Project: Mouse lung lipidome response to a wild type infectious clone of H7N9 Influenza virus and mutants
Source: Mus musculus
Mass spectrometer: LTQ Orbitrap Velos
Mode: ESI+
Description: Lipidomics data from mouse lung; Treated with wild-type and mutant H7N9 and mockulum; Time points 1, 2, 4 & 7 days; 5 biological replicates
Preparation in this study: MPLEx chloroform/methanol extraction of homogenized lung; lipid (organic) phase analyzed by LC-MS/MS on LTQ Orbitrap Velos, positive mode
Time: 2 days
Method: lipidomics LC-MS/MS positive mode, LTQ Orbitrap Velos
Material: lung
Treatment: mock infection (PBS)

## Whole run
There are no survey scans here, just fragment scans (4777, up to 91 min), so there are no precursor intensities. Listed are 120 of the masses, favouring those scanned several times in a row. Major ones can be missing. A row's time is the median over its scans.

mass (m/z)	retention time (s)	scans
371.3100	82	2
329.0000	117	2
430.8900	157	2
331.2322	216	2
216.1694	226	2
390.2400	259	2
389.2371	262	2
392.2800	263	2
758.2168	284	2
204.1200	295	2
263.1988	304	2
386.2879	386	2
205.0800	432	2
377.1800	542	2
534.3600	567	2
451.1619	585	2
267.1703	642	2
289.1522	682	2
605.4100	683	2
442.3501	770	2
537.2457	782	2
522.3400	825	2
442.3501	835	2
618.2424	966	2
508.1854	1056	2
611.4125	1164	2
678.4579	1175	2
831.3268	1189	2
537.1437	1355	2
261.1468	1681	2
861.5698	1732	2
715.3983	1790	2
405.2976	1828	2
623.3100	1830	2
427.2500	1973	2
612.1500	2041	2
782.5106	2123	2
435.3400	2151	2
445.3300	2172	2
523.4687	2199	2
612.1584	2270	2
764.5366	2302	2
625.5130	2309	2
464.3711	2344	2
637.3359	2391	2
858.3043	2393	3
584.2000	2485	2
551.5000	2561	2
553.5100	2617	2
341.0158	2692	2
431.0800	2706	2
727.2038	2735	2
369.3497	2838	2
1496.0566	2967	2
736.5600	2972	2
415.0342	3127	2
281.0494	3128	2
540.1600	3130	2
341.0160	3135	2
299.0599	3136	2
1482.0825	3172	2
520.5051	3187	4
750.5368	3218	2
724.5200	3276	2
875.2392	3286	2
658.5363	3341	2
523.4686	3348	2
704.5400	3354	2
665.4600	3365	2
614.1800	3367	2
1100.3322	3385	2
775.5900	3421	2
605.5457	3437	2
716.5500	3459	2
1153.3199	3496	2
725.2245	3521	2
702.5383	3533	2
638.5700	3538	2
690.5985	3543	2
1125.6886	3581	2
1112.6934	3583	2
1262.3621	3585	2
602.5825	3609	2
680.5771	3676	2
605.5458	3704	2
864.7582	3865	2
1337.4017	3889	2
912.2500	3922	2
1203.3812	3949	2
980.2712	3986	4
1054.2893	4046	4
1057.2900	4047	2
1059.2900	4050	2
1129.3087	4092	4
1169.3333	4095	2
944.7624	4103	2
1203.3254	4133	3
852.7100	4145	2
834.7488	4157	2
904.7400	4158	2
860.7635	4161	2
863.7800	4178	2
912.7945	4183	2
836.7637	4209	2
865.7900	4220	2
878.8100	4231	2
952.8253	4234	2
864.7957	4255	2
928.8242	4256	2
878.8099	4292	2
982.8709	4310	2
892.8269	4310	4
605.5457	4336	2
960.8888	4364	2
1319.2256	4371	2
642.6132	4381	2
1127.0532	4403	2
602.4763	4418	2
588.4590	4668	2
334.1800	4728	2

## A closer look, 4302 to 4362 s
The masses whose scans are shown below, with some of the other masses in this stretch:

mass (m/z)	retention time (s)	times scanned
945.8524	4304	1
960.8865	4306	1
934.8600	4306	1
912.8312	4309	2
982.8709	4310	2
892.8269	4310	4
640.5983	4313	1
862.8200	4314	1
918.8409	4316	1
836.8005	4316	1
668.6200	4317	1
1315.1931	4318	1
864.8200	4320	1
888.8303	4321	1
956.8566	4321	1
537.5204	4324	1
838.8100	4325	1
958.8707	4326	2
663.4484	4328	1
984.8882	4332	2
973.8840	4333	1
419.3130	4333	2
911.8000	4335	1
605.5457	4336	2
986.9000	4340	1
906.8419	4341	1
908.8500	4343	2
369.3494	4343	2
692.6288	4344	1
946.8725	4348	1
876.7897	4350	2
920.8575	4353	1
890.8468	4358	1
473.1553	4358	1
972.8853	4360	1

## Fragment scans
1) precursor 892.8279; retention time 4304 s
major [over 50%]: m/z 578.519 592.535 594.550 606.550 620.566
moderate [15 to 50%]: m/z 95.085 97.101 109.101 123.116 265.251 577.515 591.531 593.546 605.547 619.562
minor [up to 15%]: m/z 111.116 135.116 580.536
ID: [M+NH4]+ of TG 53:1, C56H106O6 (rule-based lipid annotation). Only the total of carbons and double bonds is known.
Peak assignments:
m/z 619.562 C40H75O4+
m/z 605.547 C39H73O4+
m/z 593.546 C38H73O4+
m/z 591.531 C38H71O4+
m/z 577.515 C37H69O4+
m/z 265.251 C18H33O+
m/z 135.116 C10H15+
m/z 123.116 C9H15+
m/z 111.116 C8H15+
m/z 109.101 C8H13+
m/z 97.101 C7H13+
m/z 95.085 C7H11+

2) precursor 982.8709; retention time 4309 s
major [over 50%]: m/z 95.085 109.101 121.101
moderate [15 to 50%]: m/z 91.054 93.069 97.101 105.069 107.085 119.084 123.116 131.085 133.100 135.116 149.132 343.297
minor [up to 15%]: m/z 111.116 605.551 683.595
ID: Likely formula C63H112O6 ([M+NH4]+, ion C63H116NO6+). Likely class: Glycerolipids.
Peak assignments:
m/z 683.595 C45H79O4+
m/z 605.551 C42H71NO+•
m/z 343.297 C24H39O+
m/z 149.132 C11H17+
m/z 135.116 C10H15+
m/z 133.100 C10H13+
m/z 131.085 C10H11+
m/z 123.116 C9H15+
m/z 121.101 C9H13+
m/z 119.084 C9H11+
m/z 111.116 C8H15+
m/z 109.101 C8H13+
m/z 107.085 C8H11+
m/z 105.069 C8H9+
m/z 97.101 C7H13+
m/z 95.085 C7H11+
m/z 93.069 C7H9+
m/z 91.054 C7H7+

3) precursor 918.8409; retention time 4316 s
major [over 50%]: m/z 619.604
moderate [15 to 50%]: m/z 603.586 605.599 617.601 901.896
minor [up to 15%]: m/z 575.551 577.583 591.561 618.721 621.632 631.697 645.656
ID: Ion formula probably C58H112NO6+.

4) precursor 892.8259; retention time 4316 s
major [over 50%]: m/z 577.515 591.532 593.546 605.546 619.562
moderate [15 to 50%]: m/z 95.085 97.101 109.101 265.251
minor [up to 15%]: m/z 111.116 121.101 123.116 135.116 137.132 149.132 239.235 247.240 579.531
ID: [M+NH4]+ of TG 53:1, C56H106O6 (rule-based lipid annotation). Sum composition; the individual chains are not resolved.
Peak assignments:
m/z 619.562 C40H75O4+
m/z 605.546 C39H73O4+
m/z 593.546 C38H73O4+
m/z 591.532 C38H71O4+
m/z 579.531 C37H71O4+
m/z 577.515 C37H69O4+
m/z 265.251 C18H33O+
m/z 247.240 C18H31+
m/z 239.235 C16H31O+
m/z 149.132 C11H17+
m/z 137.132 C10H17+
m/z 135.116 C10H15+
m/z 123.116 C9H15+
m/z 121.101 C9H13+
m/z 111.116 C8H15+
m/z 109.101 C8H13+
m/z 97.101 C7H13+
m/z 95.085 C7H11+

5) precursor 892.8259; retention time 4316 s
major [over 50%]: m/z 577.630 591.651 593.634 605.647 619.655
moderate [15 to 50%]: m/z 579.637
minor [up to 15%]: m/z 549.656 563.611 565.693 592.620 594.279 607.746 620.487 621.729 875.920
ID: Ion formula probably C56H110NO6+. This scan alone may not settle the call.

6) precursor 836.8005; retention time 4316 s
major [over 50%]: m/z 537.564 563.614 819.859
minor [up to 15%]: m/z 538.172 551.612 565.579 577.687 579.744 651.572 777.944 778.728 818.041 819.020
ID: Ion formula probably C53H106NO5+.

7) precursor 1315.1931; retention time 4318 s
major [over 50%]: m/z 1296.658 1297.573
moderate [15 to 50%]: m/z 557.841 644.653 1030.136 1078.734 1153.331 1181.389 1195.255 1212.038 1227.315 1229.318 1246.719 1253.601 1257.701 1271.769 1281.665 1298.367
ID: The ion is C90H156NO4+. Another ion of the same compound would help confirm this.

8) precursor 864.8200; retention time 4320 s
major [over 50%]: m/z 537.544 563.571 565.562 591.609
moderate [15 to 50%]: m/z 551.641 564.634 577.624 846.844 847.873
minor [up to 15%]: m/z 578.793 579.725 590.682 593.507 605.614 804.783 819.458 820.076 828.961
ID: Ion formula probably C55H108NO5+. The selected precursor is its M+2 isotope peak.

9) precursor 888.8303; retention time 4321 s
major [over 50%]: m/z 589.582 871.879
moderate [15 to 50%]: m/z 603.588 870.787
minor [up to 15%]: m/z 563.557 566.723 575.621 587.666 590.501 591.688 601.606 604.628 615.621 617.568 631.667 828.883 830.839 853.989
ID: Ion formula probably C57H110NO5+. This scan alone may not settle the call.

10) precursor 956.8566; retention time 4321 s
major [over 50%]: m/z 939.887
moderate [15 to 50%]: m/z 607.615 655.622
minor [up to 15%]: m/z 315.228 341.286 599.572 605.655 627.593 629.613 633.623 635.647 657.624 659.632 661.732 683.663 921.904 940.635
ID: Ion formula probably C61H114NO6+. This scan alone may not settle the call. Some main peaks are unassigned, so the spectrum may be mixed.

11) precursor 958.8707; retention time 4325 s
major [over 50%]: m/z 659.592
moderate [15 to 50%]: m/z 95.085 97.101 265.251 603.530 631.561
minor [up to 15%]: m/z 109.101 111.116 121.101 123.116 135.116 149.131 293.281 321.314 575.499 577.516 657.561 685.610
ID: Level 3: TG 58:3 | C61H112O6 | [M+NH4]+.
Peak assignments:
m/z 685.610 C45H81O4+
m/z 659.592 C43H79O4+
m/z 631.561 C41H75O4+
m/z 603.530 C39H71O4+
m/z 577.516 C37H69O4+
m/z 575.499 C37H67O4+
m/z 321.314 C22H41O+
m/z 293.281 C20H37O+
m/z 265.251 C18H33O+
m/z 149.131 C11H17+
m/z 135.116 C10H15+
m/z 123.116 C9H15+
m/z 121.101 C9H13+
m/z 111.116 C8H15+
m/z 109.101 C8H13+
m/z 97.101 C7H13+
m/z 95.085 C7H11+

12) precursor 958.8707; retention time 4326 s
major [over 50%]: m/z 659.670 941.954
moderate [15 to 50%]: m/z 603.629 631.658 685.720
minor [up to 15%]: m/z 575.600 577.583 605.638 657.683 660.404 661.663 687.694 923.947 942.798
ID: Ion formula probably C61H116NO6+. This scan alone may not settle the call.

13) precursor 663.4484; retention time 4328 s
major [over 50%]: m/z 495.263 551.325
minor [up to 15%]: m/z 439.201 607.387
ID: Likely Tris(2,4-di-tert-butylphenyl)phosphate, CC(C)(C)c1ccc(OP(=O)(Oc2ccc(C(C)(C)C)cc2C(C)(C)C)Oc2ccc(C(C)(C)C)cc2C(C)(C)C)c(C(C)(C)C)c1 (C42H63O4P, [M+H]+). Likely class: Organic phosphoric acids and derivatives.
Chance of each structure for C42H63O4P [M+H]+:
80% Tris(2,4-di-tert-butylphenyl)phosphate, CC(C)(C)c1ccc(OP(=O)(Oc2ccc(C(C)(C)C)cc2C(C)(C)C)Oc2ccc(C(C)(C)C)cc2C(C)(C)C)c(C(C)(C)C)c1
4% tris(3,5-ditert-butylphenyl) phosphate, CC(C)(C)c1cc(OP(=O)(Oc2cc(C(C)(C)C)cc(C(C)(C)C)c2)Oc2cc(C(C)(C)C)cc(C(C)(C)C)c2)cc(C(C)(C)C)c1
16% none of these
Peak assignments:
m/z 607.387 C38H56O4P+ (C4H8 lost)
m/z 551.325 C34H48O4P+
m/z 495.263 C30H40O4P+
m/z 439.201 C26H32O4P+

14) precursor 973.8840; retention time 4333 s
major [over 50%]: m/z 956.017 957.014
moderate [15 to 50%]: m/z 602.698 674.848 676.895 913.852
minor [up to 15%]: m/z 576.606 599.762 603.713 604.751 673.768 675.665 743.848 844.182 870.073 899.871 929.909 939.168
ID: Ion formula probably C61H117N2O6+. Another ion of the same compound would help confirm this.

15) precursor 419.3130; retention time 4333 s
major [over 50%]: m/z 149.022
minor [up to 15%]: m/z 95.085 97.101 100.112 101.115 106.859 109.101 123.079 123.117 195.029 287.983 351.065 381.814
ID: Likely formula C26H42O4 ([M+H]+, ion C26H43O4+). Likely class: Benzene and substituted derivatives.
Peak assignments:
m/z 149.022 C8H5O3+
m/z 123.079 C8H11O+
m/z 109.101 C8H13+

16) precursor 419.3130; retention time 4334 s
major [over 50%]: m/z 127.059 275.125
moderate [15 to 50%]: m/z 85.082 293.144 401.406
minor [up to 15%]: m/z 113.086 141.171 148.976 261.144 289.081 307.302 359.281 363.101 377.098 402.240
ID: The ion is C26H43O4+. This scan alone may not settle the call. Some main peaks are unassigned, so the spectrum may be mixed.

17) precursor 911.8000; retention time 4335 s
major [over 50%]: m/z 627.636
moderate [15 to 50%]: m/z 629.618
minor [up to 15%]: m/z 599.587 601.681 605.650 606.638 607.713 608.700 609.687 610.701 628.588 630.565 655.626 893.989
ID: Ion formula probably C57H108NaO6+. This scan alone may not settle the call.
Peak assignments:
m/z 627.636 C42H84NaO+

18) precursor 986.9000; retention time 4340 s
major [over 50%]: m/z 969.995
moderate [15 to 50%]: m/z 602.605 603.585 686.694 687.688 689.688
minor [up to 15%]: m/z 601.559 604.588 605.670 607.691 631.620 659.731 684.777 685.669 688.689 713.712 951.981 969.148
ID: Ion formula probably C63H120NO6+. This scan alone may not settle the call.

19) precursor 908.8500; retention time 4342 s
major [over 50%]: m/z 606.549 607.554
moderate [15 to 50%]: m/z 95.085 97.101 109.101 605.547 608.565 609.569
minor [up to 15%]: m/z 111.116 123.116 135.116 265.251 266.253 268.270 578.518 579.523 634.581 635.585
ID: Ion formula probably C57H112NO6+. The selected precursor is its M+2 isotope peak.

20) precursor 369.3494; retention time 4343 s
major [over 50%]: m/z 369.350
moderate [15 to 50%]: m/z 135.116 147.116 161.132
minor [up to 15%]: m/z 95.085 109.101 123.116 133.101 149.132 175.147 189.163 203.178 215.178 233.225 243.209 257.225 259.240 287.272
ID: The ion is C27H45+. Likely class: Steroids and steroid derivatives.
Peak assignments:
m/z 369.350 C27H45+ precursor
m/z 287.272 C21H35+ (C6H10 lost)
m/z 259.240 C19H31+
m/z 257.225 C19H29+
m/z 243.209 C18H27+
m/z 233.225 C17H29+
m/z 215.178 C16H23+
m/z 203.178 C15H23+
m/z 189.163 C14H21+
m/z 175.147 C13H19+
m/z 161.132 C12H17+
m/z 149.132 C11H17+
m/z 147.116 C11H15+
m/z 135.116 C10H15+
m/z 133.101 C10H13+
m/z 123.116 C9H15+
m/z 109.101 C8H13+
m/z 95.085 C7H11+

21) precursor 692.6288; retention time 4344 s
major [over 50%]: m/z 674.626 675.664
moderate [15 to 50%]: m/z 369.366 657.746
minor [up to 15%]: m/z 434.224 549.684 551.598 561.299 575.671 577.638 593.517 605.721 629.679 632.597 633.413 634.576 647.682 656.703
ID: Likely inorganic or metal-containing ion.

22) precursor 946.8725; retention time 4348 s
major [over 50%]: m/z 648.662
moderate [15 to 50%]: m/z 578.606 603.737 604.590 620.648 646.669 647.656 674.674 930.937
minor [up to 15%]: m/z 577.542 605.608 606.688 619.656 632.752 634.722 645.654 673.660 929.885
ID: The ion is C60H116NO6+.

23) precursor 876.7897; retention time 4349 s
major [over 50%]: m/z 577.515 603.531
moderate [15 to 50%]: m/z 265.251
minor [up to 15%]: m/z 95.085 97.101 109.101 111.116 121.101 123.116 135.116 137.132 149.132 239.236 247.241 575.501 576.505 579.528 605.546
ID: Likely formula C55H102O6 ([M+NH4]+, ion C55H106NO6+). Likely class: Glycerolipids.
Peak assignments:
m/z 605.546 C39H73O4+
m/z 603.531 C39H71O4+
m/z 577.515 C37H69O4+
m/z 575.501 C37H67O4+
m/z 265.251 C18H33O+
m/z 247.241 C18H31+
m/z 239.236 C16H31O+
m/z 149.132 C11H17+
m/z 135.116 C10H15+
m/z 123.116 C9H15+
m/z 121.101 C9H13+
m/z 111.116 C8H15+
m/z 109.101 C8H13+
m/z 97.101 C7H13+
m/z 95.085 C7H11+

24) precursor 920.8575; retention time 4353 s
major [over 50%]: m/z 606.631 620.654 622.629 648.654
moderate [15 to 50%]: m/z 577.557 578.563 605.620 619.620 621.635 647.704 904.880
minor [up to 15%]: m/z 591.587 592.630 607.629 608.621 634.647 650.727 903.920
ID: Ion formula probably C58H114NO6+.

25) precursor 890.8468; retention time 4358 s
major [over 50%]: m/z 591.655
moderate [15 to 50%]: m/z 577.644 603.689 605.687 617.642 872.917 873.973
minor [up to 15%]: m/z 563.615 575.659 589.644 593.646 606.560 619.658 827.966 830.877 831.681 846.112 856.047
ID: Ion formula probably C57H112NO5+.

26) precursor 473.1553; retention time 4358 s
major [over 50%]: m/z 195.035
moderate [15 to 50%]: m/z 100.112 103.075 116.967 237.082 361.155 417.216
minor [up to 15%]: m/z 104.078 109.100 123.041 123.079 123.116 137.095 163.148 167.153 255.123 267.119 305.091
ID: Low-mass fragments fit 167.153 C10H19N2+, 137.095 C9H13O+, 123.116 C9H15+, 109.100 C8H13+, 103.075 C5H11O2+, 100.112 C6H14N+.

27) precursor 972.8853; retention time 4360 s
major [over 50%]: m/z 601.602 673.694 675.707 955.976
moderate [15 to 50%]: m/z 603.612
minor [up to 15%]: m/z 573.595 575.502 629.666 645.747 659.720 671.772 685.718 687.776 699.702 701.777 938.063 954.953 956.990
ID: Ion formula probably C62H118NO6+. This scan alone may not settle the call.

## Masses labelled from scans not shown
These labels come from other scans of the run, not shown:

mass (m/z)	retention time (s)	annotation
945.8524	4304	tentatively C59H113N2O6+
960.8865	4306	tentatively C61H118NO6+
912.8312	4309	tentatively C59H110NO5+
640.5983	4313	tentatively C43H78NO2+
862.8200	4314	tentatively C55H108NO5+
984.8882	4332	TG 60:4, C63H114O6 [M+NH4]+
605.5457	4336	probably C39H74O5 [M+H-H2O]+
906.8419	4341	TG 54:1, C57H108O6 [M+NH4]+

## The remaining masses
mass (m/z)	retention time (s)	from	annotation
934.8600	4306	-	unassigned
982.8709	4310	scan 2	probably C63H112O6 [M+NH4]+
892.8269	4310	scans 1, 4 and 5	TG 53:1, C56H106O6 [M+NH4]+
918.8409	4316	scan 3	tentatively C58H112NO6+
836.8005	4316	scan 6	tentatively C53H106NO5+
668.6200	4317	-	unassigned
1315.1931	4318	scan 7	probably C90H156NO4+
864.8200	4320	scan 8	perhaps an isotope peak of C55H108NO5+
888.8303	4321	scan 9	tentatively C57H110NO5+
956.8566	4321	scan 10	tentatively C61H114NO6+ (the spectrum may be mixed)
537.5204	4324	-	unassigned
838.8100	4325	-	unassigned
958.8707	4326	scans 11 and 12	TG 58:3, C61H112O6 [M+NH4]+
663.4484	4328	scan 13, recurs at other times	likely Tris(2,4-di-tert-butylphenyl)phosphate, C42H63O4P [M+H]+, usually a lab contaminant (perhaps background, or a peak's tail)
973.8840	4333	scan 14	tentatively C61H117N2O6+
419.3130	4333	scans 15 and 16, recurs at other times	probably C26H42O4 [M+H]+ (perhaps background, or a peak's tail)
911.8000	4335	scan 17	tentatively C57H108NaO6+
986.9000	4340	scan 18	tentatively C63H120NO6+
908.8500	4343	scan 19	perhaps an isotope peak of C57H112NO6+
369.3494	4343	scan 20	C27H45+
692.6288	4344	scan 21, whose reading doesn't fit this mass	unassigned
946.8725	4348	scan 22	probably C60H116NO6+
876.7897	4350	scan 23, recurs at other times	probably C55H102O6 [M+NH4]+ (perhaps background, or a peak's tail)
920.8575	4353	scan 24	tentatively C58H114NO6+
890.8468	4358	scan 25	tentatively C57H112NO5+
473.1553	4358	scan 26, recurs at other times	unassigned (perhaps background, or a peak's tail)
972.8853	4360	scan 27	tentatively C62H118NO6+